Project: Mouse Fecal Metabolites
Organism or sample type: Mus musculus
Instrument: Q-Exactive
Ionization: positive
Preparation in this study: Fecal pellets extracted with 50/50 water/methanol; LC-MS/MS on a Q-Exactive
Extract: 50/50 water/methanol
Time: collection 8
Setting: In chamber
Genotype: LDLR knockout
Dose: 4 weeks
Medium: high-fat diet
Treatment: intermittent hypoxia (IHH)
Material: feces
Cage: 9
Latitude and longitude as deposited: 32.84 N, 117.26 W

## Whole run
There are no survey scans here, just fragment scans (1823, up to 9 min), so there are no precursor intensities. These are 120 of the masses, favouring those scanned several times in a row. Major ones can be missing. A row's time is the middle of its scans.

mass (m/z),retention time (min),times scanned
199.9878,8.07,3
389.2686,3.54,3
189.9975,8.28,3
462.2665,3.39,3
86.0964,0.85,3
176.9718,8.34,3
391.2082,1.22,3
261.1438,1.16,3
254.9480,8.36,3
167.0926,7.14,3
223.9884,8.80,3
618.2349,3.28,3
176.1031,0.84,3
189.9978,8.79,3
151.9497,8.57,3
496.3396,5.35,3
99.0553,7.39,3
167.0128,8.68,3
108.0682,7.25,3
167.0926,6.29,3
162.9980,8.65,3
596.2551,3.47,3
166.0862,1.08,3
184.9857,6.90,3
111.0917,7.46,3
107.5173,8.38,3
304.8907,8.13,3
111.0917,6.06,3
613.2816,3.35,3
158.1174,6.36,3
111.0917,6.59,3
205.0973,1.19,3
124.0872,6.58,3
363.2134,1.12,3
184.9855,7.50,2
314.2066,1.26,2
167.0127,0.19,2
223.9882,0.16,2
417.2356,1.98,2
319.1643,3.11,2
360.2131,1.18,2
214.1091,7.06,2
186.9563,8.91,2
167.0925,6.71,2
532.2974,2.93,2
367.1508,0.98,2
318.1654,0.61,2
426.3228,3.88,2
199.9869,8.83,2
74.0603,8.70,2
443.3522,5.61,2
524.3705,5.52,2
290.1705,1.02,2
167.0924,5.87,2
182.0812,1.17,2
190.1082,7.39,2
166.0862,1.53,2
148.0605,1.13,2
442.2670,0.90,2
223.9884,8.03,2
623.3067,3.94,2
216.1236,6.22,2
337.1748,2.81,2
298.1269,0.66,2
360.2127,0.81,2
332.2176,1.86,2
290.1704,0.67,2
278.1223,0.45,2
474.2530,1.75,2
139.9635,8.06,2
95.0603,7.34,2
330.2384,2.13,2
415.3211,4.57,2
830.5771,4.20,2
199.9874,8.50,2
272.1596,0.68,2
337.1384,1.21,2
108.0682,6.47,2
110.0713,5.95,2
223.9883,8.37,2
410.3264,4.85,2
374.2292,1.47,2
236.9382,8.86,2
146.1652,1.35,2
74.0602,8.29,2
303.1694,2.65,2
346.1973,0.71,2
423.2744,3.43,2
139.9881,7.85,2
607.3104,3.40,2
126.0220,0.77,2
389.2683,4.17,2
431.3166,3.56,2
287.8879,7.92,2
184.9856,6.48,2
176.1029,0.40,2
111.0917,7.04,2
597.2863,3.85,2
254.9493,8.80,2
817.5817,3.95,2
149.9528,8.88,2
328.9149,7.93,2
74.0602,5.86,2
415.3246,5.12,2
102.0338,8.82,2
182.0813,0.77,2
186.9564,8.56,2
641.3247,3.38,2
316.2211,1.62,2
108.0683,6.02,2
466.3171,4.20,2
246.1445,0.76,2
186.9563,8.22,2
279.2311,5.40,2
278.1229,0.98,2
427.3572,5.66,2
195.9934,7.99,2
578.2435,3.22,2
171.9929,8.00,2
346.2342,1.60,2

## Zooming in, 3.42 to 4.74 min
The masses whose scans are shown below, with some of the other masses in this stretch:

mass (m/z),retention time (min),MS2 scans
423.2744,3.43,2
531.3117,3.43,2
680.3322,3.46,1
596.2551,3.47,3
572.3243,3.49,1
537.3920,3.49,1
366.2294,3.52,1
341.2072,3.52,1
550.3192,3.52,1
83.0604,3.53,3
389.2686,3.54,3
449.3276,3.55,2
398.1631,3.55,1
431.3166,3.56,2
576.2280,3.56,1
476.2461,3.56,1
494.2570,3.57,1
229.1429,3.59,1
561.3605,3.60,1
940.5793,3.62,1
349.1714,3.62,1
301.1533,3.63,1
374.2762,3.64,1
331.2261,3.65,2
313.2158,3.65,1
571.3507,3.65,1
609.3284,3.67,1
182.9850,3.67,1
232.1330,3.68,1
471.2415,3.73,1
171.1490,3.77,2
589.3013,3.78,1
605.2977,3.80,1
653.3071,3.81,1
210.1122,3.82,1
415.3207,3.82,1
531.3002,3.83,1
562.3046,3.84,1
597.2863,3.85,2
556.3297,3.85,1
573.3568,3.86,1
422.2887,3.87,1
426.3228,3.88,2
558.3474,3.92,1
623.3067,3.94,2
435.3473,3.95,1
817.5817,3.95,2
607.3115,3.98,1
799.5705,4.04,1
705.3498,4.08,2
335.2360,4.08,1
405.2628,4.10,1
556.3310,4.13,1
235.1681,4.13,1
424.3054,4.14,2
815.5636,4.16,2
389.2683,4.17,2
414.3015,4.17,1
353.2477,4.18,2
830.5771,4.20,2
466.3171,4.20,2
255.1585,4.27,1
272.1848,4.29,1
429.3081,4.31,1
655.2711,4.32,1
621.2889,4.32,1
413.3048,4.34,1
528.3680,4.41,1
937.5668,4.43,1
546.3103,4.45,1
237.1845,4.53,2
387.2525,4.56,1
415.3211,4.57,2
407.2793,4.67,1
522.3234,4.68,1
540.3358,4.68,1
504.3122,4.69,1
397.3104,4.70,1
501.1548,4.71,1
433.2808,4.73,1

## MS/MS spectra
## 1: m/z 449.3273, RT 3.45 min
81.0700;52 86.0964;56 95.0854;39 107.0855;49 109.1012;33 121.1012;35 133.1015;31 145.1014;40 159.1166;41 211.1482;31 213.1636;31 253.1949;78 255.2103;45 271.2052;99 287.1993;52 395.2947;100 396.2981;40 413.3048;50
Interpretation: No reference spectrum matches. Formula candidates: C28H41N4O+, score 0.12. Neutral losses: 2 H2O to 413.3048, 3 H2O to 395.2947. By mass alone: 159.1166 C12H15+, 145.1014 C11H13+, 133.1015 C10H13+, 121.1012 C9H13+, 109.1012 C8H13+, 107.0855 C8H11+, 95.0854 C7H11+, 86.0964 C5H12N+, 81.0700 C6H9+. Possible markers: 86.0964 (leucine or isoleucine immonium).

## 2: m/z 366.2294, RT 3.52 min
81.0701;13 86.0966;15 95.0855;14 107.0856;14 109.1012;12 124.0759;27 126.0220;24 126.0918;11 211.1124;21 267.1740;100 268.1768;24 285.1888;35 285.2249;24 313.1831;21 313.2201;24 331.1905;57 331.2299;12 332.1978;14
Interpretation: The ion is C20H32NO5+. Class: Prenol lipids.
Peaks:
81.0701 = C6H9+
95.0855 = C7H11+
107.0856 = C8H11+
109.1012 = C8H13+
267.1740 = C19H23O+
331.1905 = C20H27O4+ loss of H2O + NH3
332.1978 = C20H28O4+•

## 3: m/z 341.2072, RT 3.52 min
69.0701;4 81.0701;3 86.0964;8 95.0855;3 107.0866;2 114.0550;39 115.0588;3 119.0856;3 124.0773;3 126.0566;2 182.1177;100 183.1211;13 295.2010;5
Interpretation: Likely formula C17H28N2O5 ([M+H]+, ion C17H29N2O5+). Class: Carboxylic acids and derivatives. This scan alone may not settle the call.
Peaks:
86.0964 = C5H12N+
114.0550 = C5H8NO2+
182.1177 = C10H16NO2+ loss of C7H13NO3
295.2010 = C16H27N2O3+ loss of CH2O2

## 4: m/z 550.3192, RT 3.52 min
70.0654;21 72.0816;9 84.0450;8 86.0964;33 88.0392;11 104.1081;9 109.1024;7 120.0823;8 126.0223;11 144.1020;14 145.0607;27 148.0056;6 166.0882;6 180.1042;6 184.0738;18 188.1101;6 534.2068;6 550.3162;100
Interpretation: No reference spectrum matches. Formula: undetermined. By mass alone: 145.0607 C5H9N2O3+, 104.1081 C5H14NO+, 88.0392 C3H6NO2+, 86.0964 C5H12N+, 84.0450 C4H6NO+, 72.0816 C4H10N+, 70.0654 C4H8N+. Possible markers: 104.1081 (choline), 84.0450 (glutamate or glutamine fragment), 70.0654 (proline immonium).

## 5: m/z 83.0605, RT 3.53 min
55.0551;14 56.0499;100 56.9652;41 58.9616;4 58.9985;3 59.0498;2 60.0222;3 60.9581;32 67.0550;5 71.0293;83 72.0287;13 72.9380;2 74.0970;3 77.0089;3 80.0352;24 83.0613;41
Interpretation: The ion is C4H7N2+. This scan alone may not settle the call. Some main peaks are unassigned, so the spectrum may be mixed.

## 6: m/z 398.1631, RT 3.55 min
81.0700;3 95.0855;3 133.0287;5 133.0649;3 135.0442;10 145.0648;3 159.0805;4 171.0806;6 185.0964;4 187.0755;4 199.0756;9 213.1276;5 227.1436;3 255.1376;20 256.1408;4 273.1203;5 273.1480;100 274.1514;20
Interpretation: The ion is C19H28NO6S+.
Peaks:
133.0287 = C8H5O2+
135.0442 = C8H7O2+
171.0806 = C12H11O+
185.0964 = C13H13O+
187.0755 = C12H11O2+
199.0756 = C13H11O2+
213.1276 = C15H17O+ loss of C4H11NO5S
255.1376 = C17H19O2+
273.1480 = C17H21O3+ loss of C2H7NO3S

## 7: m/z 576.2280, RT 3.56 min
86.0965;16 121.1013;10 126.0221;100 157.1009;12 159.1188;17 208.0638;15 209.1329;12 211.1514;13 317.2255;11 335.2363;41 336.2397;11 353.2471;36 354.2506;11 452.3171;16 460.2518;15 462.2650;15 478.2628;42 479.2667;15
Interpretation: The ion is C26H42NO9S2+. Class: Steroids and steroid derivatives.
Peaks:
86.0965 = C5H12N+
121.1013 = C9H13+
126.0221 = C2H8NO3S+
157.1009 = C12H13+
208.0638 = C7H14NO4S+
209.1329 = C16H17+
211.1514 = C13H23S+
317.2255 = C24H29+
335.2363 = C24H31O+
353.2471 = C24H33O2+
460.2518 = C22H38NO9+ loss of C4H4S2
478.2628 = C26H40NO5S+ loss of H2O4S

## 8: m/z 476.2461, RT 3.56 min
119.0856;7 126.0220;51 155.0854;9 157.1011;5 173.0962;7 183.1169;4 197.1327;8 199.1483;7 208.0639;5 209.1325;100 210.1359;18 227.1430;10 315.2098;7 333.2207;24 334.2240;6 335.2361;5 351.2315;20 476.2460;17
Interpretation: The ion is C26H38NO5S+. Class: Steroids and steroid derivatives.
Peaks:
119.0856 = C9H11+
126.0220 = C2H8NO3S+
155.0854 = C12H11+
157.1011 = C12H13+
173.0962 = C12H13O+
183.1169 = C14H15+
197.1327 = C15H17+
199.1483 = C15H19+
208.0639 = C7H14NO4S+
209.1325 = C16H17+
227.1430 = C16H19O+
315.2098 = C24H27+
333.2207 = C24H29O+
335.2361 = C24H31O+ loss of C2H7NO4S
351.2315 = C24H31O2+ loss of C2H7NO3S
476.2460 = precursor

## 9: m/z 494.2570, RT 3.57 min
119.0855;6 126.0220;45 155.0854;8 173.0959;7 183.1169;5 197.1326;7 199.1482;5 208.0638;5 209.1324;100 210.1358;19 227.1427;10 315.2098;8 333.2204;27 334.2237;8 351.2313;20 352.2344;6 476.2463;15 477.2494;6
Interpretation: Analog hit: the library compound | CC(CCC(=O)NCCS(=O)(=O)O)C1CCC2C3C=CC4CC(=O)CCC4(C)C3CC(O)C12C | [M+H]+ | delta -2.0157 | -H2. Formula C26H39NO6S, [M+H]+. The scaffold is a hypothesis.
Peaks:
119.0855 = C9H11+
126.0220 = C2H8NO3S+
155.0854 = C12H11+
173.0959 = C12H13O+
183.1169 = C14H15+
197.1326 = C15H17+
199.1482 = C15H19+
208.0638 = C7H14NO4S+
209.1324 = C16H17+
227.1427 = C16H19O+
315.2098 = C24H27+
333.2204 = C24H29O+
351.2313 = C24H31O2+
476.2463 = C26H38NO5S+ loss of H2O

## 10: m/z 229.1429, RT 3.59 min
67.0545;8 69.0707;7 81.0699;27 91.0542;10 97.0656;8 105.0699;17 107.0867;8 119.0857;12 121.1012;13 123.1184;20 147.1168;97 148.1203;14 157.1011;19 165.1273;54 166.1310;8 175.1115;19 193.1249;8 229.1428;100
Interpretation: Likely the lipid FA 12:2;O2 (C12H20O4, [M+H]+).
Peaks:
67.0545 = C5H7+ loss of C7H14O4
69.0707 = C5H9+ loss of C7H12O4
81.0699 = C6H9+ loss of C6H12O4
91.0542 = C7H7+
97.0656 = C6H9O+ loss of C6H12O3
105.0699 = C8H9+
119.0857 = C9H11+
121.1012 = C9H13+ loss of C3H8O4
147.1168 = C11H15+
157.1011 = C12H13+
165.1273 = C11H17O+ loss of CH2O2 + H2O
175.1115 = C12H15O+ loss of 3 H2O
229.1428 = precursor

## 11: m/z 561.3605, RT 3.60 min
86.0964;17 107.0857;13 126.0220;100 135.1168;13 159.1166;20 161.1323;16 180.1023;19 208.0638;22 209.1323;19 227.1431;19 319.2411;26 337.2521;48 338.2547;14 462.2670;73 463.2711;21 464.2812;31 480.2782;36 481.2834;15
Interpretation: Ion formula probably C28H53N2O7S+. This scan alone may not settle the call.
Peaks:
86.0964 = C5H12N+
107.0857 = C8H11+
126.0220 = C2H8NO3S+
135.1168 = C10H15+
159.1166 = C12H15+
161.1323 = C12H17+
180.1023 = C10H14NO2+
208.0638 = C7H14NO4S+
227.1431 = C16H19O+
319.2411 = C16H35N2O2S+
337.2521 = C16H37N2O3S+
462.2670 = C26H40NO4S+
464.2812 = C26H42NO4S+
480.2782 = C26H42NO5S+

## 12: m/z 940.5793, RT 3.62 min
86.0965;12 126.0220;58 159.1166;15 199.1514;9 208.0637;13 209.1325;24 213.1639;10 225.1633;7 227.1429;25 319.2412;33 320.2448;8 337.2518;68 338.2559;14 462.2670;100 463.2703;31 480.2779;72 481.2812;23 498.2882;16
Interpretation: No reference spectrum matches. Formula: undetermined. By mass alone: 159.1166 C12H15+, 86.0965 C5H12N+.

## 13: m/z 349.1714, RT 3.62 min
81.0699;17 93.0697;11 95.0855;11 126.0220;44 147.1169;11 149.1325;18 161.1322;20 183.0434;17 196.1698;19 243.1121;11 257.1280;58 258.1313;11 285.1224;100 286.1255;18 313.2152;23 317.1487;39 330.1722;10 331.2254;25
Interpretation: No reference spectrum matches. Formula: undetermined. By mass alone: 161.1322 C12H17+, 149.1325 C11H17+, 147.1169 C11H15+, 95.0855 C7H11+, 93.0697 C7H9+, 81.0699 C6H9+.

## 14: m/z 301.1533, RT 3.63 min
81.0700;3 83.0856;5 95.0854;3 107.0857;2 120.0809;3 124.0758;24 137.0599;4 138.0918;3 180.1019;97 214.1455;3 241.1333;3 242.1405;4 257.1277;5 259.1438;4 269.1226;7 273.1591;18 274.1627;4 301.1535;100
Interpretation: The ion is C17H21N2O3+. Possibly formed in the source.
Peaks:
83.0856 = C6H11+
124.0758 = C7H10NO+ loss of C10H11NO2
180.1019 = C10H14NO2+ loss of C7H7NO
257.1277 = C15H17N2O2+ loss of C2H4O
259.1438 = C15H19N2O2+ loss of C2H2O
273.1591 = C16H21N2O2+ loss of CO
301.1535 = precursor

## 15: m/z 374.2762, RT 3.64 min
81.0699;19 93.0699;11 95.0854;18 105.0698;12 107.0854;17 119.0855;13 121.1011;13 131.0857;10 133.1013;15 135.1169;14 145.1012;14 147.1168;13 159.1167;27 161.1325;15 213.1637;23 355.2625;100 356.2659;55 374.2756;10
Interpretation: The ion is C24H37O3+. Class: Steroids and steroid derivatives. The selected precursor is its M+1 isotope peak.

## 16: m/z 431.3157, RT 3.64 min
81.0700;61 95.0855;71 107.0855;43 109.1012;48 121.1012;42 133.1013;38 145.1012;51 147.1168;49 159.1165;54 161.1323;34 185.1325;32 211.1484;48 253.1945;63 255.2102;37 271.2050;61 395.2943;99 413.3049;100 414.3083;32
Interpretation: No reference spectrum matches. Formula: undetermined. Neutral losses: H2O to 413.3049, 2 H2O to 395.2943. By mass alone: 161.1323 C12H17+, 159.1165 C12H15+, 147.1168 C11H15+, 145.1012 C11H13+, 133.1013 C10H13+, 121.1012 C9H13+, 109.1012 C8H13+, 107.0855 C8H11+, 95.0855 C7H11+, 81.0700 C6H9+.

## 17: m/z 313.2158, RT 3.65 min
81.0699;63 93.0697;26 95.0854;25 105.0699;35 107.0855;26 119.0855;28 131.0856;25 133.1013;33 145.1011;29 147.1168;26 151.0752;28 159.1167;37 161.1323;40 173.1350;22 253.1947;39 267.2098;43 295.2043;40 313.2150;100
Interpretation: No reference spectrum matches. Formula: undetermined. Neutral losses: H2O to 295.2043, CH2O2 to 267.2098, C2H4O2 to 253.1947. By mass alone: 161.1323 C12H17+, 159.1167 C12H15+, 147.1168 C11H15+, 145.1011 C11H13+, 133.1013 C10H13+, 131.0856 C10H11+, 119.0855 C9H11+, 107.0855 C8H11+, 105.0699 C8H9+, 95.0854 C7H11+, 93.0697 C7H9+, 81.0699 C6H9+.

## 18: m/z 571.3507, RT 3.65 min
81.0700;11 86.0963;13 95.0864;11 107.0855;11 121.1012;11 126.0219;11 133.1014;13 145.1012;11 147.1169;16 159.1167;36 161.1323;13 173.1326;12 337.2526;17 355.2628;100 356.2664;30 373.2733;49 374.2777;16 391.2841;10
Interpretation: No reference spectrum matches. Formula: undetermined. By mass alone: 173.1326 C13H17+, 161.1323 C12H17+, 159.1167 C12H15+, 147.1169 C11H15+, 145.1012 C11H13+, 133.1014 C10H13+, 121.1012 C9H13+, 107.0855 C8H11+, 95.0864 C7H11+, 86.0963 C5H12N+, 81.0700 C6H9+.

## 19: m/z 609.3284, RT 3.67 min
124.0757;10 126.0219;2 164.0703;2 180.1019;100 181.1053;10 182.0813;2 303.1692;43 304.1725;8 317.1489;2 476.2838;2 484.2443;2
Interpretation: Ion formula probably C33H45N4O7+. Class: Tetrapyrroles and derivatives.
Peaks:
124.0757 = C7H10NO+
180.1019 = C10H14NO2+
303.1692 = C17H23N2O3+

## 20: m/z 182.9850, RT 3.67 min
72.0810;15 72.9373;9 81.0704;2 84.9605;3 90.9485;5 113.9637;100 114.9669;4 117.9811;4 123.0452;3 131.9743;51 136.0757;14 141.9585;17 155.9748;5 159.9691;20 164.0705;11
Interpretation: Reads as inorganic or metal-containing ion.

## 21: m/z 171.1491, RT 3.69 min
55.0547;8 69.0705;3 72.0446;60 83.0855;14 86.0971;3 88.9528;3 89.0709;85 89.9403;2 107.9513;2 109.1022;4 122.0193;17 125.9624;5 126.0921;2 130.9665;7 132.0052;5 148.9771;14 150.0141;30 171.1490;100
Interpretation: Tentatively 3-Cyclohexyl-1,1-dimethylurea, CN(C)C(=O)NC1CCCCC1 (C9H18N2O, [M+H]+). Class: Organic carbonic acids and derivatives.
Structure candidates for C9H18N2O [M+H]+, most likely first:
3-Cyclohexyl-1,1-dimethylurea, CN(C)C(=O)NC1CCCCC1, p=0.63
something else, p=0.37
Peaks:
55.0547 = C4H7+ loss of C5H12N2O
69.0705 = C5H9+ loss of C4H10N2O
72.0446 = C3H6NO+ loss of C6H13N
83.0855 = C6H11+ loss of C3H8N2O
86.0971 = C5H12N+ loss of C4H7NO
89.0709 = C3H9N2O+ loss of C6H10
109.1022 = C8H13+ loss of CH6N2O
171.1490 = precursor

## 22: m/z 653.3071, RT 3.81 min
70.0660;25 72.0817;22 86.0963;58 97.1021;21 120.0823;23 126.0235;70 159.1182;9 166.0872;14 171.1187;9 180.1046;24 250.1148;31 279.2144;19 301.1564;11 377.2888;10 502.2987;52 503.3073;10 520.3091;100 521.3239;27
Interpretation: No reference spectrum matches. Formula: undetermined. By mass alone: 166.0872 C9H12NO2+, 97.1021 C7H13+, 86.0963 C5H12N+, 72.0817 C4H10N+, 70.0660 C4H8N+. Possible markers: 86.0963 (leucine or isoleucine immonium), 70.0660 (proline immonium).

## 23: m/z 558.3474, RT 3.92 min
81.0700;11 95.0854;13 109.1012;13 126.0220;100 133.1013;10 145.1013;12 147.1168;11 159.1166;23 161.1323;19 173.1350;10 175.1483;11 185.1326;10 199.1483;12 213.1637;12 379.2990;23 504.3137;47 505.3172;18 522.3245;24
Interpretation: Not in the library, but it fragments like (((3a,7a,22S)-3,7,22-trihydroxy-24-oxocholan-24-yl)amino)ethanesulfonic acid (CC(CC(O)C(=O)NCCS(=O)(=O)O)C1CCC2C3C(O)CC4CC(O)CCC4(C)C3CCC12C) offset by +42.0470 = +C3H6. That gives C29H51NO7S ([M+H]+). The scaffold is a hypothesis.
Peaks:
81.0700 = C6H9+
95.0854 = C7H11+
109.1012 = C8H13+
126.0220 = C2H8NO3S+
133.1013 = C10H13+
145.1013 = C11H13+
147.1168 = C11H15+
159.1166 = C12H15+
161.1323 = C12H17+
173.1350 = C10H21S+
175.1483 = C13H19+
185.1326 = C14H17+
199.1483 = C15H19+
213.1637 = C16H21+
379.2990 = C27H39O+

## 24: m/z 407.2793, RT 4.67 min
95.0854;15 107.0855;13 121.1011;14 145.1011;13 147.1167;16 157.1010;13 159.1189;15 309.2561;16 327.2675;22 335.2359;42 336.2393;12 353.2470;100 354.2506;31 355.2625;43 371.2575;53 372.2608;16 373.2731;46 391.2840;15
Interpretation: The ion is C24H39O5+. Class: Steroids and steroid derivatives.
Peaks:
95.0854 = C7H11+
107.0855 = C8H11+
121.1011 = C9H13+
145.1011 = C11H13+
147.1167 = C11H15+
157.1010 = C12H13+
309.2561 = C23H33+
327.2675 = C23H35O+ loss of CH4O4
335.2359 = C24H31O+
353.2470 = C24H33O2+ loss of 3 H2O
371.2575 = C24H35O3+ loss of 2 H2O

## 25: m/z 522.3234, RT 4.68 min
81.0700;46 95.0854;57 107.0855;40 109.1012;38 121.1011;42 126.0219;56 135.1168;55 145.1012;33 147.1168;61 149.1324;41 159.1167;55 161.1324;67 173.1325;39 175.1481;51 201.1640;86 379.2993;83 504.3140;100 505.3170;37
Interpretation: Ion formula probably C29H48NO5S+.
Peaks:
81.0700 = C6H9+
95.0854 = C7H11+
107.0855 = C8H11+
109.1012 = C8H13+
121.1011 = C9H13+
126.0219 = C2H8NO3S+
135.1168 = C10H15+
145.1012 = C11H13+
147.1168 = C11H15+
149.1324 = C11H17+
159.1167 = C12H15+
161.1324 = C12H17+
173.1325 = C13H17+
175.1481 = C13H19+
201.1640 = C15H21+
379.2993 = C27H39O+
504.3140 = C29H46NO4S+ loss of H2O

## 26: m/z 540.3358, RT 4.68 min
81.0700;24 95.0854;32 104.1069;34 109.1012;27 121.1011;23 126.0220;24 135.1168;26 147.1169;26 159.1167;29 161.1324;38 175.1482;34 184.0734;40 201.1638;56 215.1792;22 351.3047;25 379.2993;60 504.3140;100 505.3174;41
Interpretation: Formula only (level 4): ion C29H50NO6S+; adduct uncertain.
Peaks:
81.0700 = C6H9+
95.0854 = C7H11+
104.1069 = C5H14NO+
109.1012 = C8H13+
121.1011 = C9H13+
126.0220 = C2H8NO3S+
135.1168 = C10H15+
147.1169 = C11H15+
159.1167 = C12H15+
161.1324 = C12H17+
175.1482 = C13H19+
201.1638 = C15H21+
215.1792 = C16H23+
351.3047 = C26H39+
379.2993 = C27H39O+
504.3140 = C29H46NO4S+ loss of 2 H2O

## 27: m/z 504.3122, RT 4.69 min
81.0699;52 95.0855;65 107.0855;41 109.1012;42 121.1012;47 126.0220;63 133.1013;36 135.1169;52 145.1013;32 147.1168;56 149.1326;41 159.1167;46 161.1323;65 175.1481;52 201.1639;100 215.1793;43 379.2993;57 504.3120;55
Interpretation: Level 3: related to the [M+H-2H2O]+ ion of Tauro-Obeticholic acid, CCC1C(O)C2C3CCC(C(C)CCC(=O)NCCS(=O)(=O)O)C3(C)CCC2C2(C)CCC(O)CC12, with +C (+12.0000 Da). That gives C29H46NO4S+. The formula is firmer than the structure.
Peaks:
81.0699 = C6H9+
95.0855 = C7H11+
107.0855 = C8H11+
109.1012 = C8H13+
121.1012 = C9H13+
126.0220 = C2H8NO3S+
133.1013 = C10H13+
135.1169 = C10H15+
145.1013 = C11H13+
147.1168 = C11H15+
149.1326 = C11H17+
159.1167 = C12H15+
161.1323 = C12H17+
175.1481 = C13H19+
201.1639 = C15H21+
215.1793 = C16H23+
379.2993 = C27H39O+ loss of C2H7NO3S
504.3120 = precursor

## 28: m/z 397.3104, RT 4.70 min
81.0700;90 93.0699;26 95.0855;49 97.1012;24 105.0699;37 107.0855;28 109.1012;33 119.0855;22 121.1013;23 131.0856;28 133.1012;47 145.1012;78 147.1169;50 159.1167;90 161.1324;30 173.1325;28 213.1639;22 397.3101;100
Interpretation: The ion is C27H41O2+. Class: Steroids and steroid derivatives.
Peaks:
81.0700 = C6H9+
93.0699 = C7H9+
95.0855 = C7H11+
97.1012 = C7H13+
105.0699 = C8H9+
107.0855 = C8H11+
109.1012 = C8H13+
119.0855 = C9H11+
121.1013 = C9H13+
131.0856 = C10H11+
133.1012 = C10H13+
145.1012 = C11H13+
147.1169 = C11H15+
159.1167 = C12H15+
161.1324 = C12H17+
173.1325 = C13H17+
213.1639 = C16H21+ loss of C11H20O2
397.3101 = precursor

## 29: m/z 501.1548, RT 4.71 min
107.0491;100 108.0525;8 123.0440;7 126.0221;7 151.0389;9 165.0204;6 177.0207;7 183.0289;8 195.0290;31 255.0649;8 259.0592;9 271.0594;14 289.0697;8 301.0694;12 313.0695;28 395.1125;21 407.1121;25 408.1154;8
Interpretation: Likely formula C29H24O8 ([M+H]+, ion C29H25O8+). Class: Diarylheptanoids.
Structure candidates for C29H24O8 [M+H]+, most likely first:
gericudranin D, O=C1c2c(O)c(Cc3ccc(O)cc3)c(O)c(Cc3ccc(O)cc3)c2OC(c2ccc(O)cc2)C1O, p=0.13
something else, p=0.87
Peaks:
107.0491 = C7H7O+
123.0440 = C7H7O2+
151.0389 = C8H7O3+
183.0289 = C8H7O5+
195.0290 = C9H7O5+
255.0649 = C15H11O4+
259.0592 = C14H11O5+
271.0594 = C15H11O5+
289.0697 = C15H13O6+
301.0694 = C16H13O6+
313.0695 = C17H13O6+ loss of C12H12O2
395.1125 = C22H19O7+ loss of C7H6O
407.1121 = C23H19O7+ loss of C6H6O

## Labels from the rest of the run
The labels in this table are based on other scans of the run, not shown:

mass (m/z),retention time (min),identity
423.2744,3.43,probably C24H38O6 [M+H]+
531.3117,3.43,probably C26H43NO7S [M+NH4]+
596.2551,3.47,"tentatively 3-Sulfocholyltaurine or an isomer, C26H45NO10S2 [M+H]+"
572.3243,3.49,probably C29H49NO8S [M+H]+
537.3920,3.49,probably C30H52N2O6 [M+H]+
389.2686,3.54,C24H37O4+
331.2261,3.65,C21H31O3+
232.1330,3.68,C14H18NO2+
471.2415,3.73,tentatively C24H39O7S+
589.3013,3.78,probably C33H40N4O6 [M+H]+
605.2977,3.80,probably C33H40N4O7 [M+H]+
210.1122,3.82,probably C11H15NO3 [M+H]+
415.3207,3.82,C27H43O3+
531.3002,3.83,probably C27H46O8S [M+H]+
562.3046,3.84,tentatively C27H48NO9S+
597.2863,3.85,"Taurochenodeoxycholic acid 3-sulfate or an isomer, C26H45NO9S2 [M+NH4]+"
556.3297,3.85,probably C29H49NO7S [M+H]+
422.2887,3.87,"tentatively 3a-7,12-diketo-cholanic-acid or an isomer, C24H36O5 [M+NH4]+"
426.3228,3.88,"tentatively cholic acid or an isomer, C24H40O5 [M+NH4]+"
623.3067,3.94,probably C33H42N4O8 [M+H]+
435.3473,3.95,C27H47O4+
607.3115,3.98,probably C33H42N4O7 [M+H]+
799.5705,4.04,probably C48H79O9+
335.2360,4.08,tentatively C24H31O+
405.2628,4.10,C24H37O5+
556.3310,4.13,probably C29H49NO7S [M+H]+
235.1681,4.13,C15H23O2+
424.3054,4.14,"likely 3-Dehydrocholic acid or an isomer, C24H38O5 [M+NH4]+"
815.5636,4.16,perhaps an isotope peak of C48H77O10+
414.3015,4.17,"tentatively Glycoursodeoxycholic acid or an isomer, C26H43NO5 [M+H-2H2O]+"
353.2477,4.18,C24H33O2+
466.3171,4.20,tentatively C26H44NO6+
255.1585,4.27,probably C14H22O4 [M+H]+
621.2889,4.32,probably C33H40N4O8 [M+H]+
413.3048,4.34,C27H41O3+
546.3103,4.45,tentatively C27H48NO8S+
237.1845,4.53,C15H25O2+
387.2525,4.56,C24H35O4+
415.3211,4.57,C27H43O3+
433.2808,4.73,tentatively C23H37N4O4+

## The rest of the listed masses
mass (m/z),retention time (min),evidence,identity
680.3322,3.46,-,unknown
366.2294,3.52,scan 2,C20H32NO5+
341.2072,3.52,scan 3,probably C17H28N2O5 [M+H]+
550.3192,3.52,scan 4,unknown
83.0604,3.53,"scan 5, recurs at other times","probably C4H7N2+ (the spectrum may be mixed) (perhaps background, or a peak's tail)"
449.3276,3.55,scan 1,unknown
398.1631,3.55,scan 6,C19H28NO6S+
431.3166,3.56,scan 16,unknown
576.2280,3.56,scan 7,C26H42NO9S2+
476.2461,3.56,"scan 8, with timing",probably [M+H-H2O]+ of the molecule that gives 494.2570 (C26H39NO6S)
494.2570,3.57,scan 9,probably C26H39NO6S [M+H]+
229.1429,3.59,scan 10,"likely FA 12:2;O2, C12H20O4 [M+H]+"
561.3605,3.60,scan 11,tentatively C28H53N2O7S+
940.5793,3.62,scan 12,unknown
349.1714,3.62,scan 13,unknown
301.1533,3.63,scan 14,C17H21N2O3+
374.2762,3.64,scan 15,perhaps an isotope peak of C24H37O3+
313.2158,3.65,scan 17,unknown
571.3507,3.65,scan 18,unknown
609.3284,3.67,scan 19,tentatively C33H45N4O7+
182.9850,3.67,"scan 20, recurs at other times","probably an inorganic or metal-containing ion (perhaps background, or a peak's tail)"
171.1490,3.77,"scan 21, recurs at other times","tentatively 3-Cyclohexyl-1,1-dimethylurea, C9H18N2O [M+H]+ (perhaps background, or a peak's tail)"
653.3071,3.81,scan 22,unknown
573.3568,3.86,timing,probably [M+NH4]+ of the molecule that gives 556.3297 (C29H49NO7S)
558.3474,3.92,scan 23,probably C29H51NO7S [M+H]+
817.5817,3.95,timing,probably [2M+H]+ of the molecule that gives 426.3228 (tentatively cholic acid or an isomer)
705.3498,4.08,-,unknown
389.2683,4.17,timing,probably [M+H-H2O]+ of the molecule that gives 424.3054 (likely 3-Dehydrocholic acid or an isomer)
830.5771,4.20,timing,probably [2M+NH4]+ of the molecule that gives 424.3054 (likely 3-Dehydrocholic acid or an isomer)
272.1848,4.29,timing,probably [M+NH4]+ of the molecule that gives 255.1585 (C14H22O4)
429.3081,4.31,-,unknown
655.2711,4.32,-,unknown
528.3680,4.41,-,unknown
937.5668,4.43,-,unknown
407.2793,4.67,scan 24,C24H39O5+
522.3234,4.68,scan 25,tentatively C29H48NO5S+
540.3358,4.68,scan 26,C29H50NO6S+
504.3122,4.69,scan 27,C29H46NO4S+
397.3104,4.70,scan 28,C27H41O2+
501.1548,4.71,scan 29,probably C29H24O8 [M+H]+

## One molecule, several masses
- At 3.57 min, 2 masses probably come from one molecule, C26H39NO6S: 494.2570 [M+H]+ and 476.2461 [M+H-H2O]+.
- At 3.85 min, 2 masses probably come from one molecule, C29H49NO7S: 556.3297 [M+H]+ and 573.3568 [M+NH4]+.
- At 3.88 min, 2 masses probably come from one molecule, tentatively cholic acid or an isomer (C24H40O5): 426.3228 [M+NH4]+ and 817.5817 [2M+H]+.
- At 4.14 min, 3 masses probably come from one molecule, likely 3-Dehydrocholic acid or an isomer (C24H38O5): 424.3054 [M+NH4]+, 389.2683 [M+H-H2O]+ and 830.5771 [2M+NH4]+.
- At 4.27 min, 2 masses probably come from one molecule, C14H22O4: 255.1585 [M+H]+ and 272.1848 [M+NH4]+.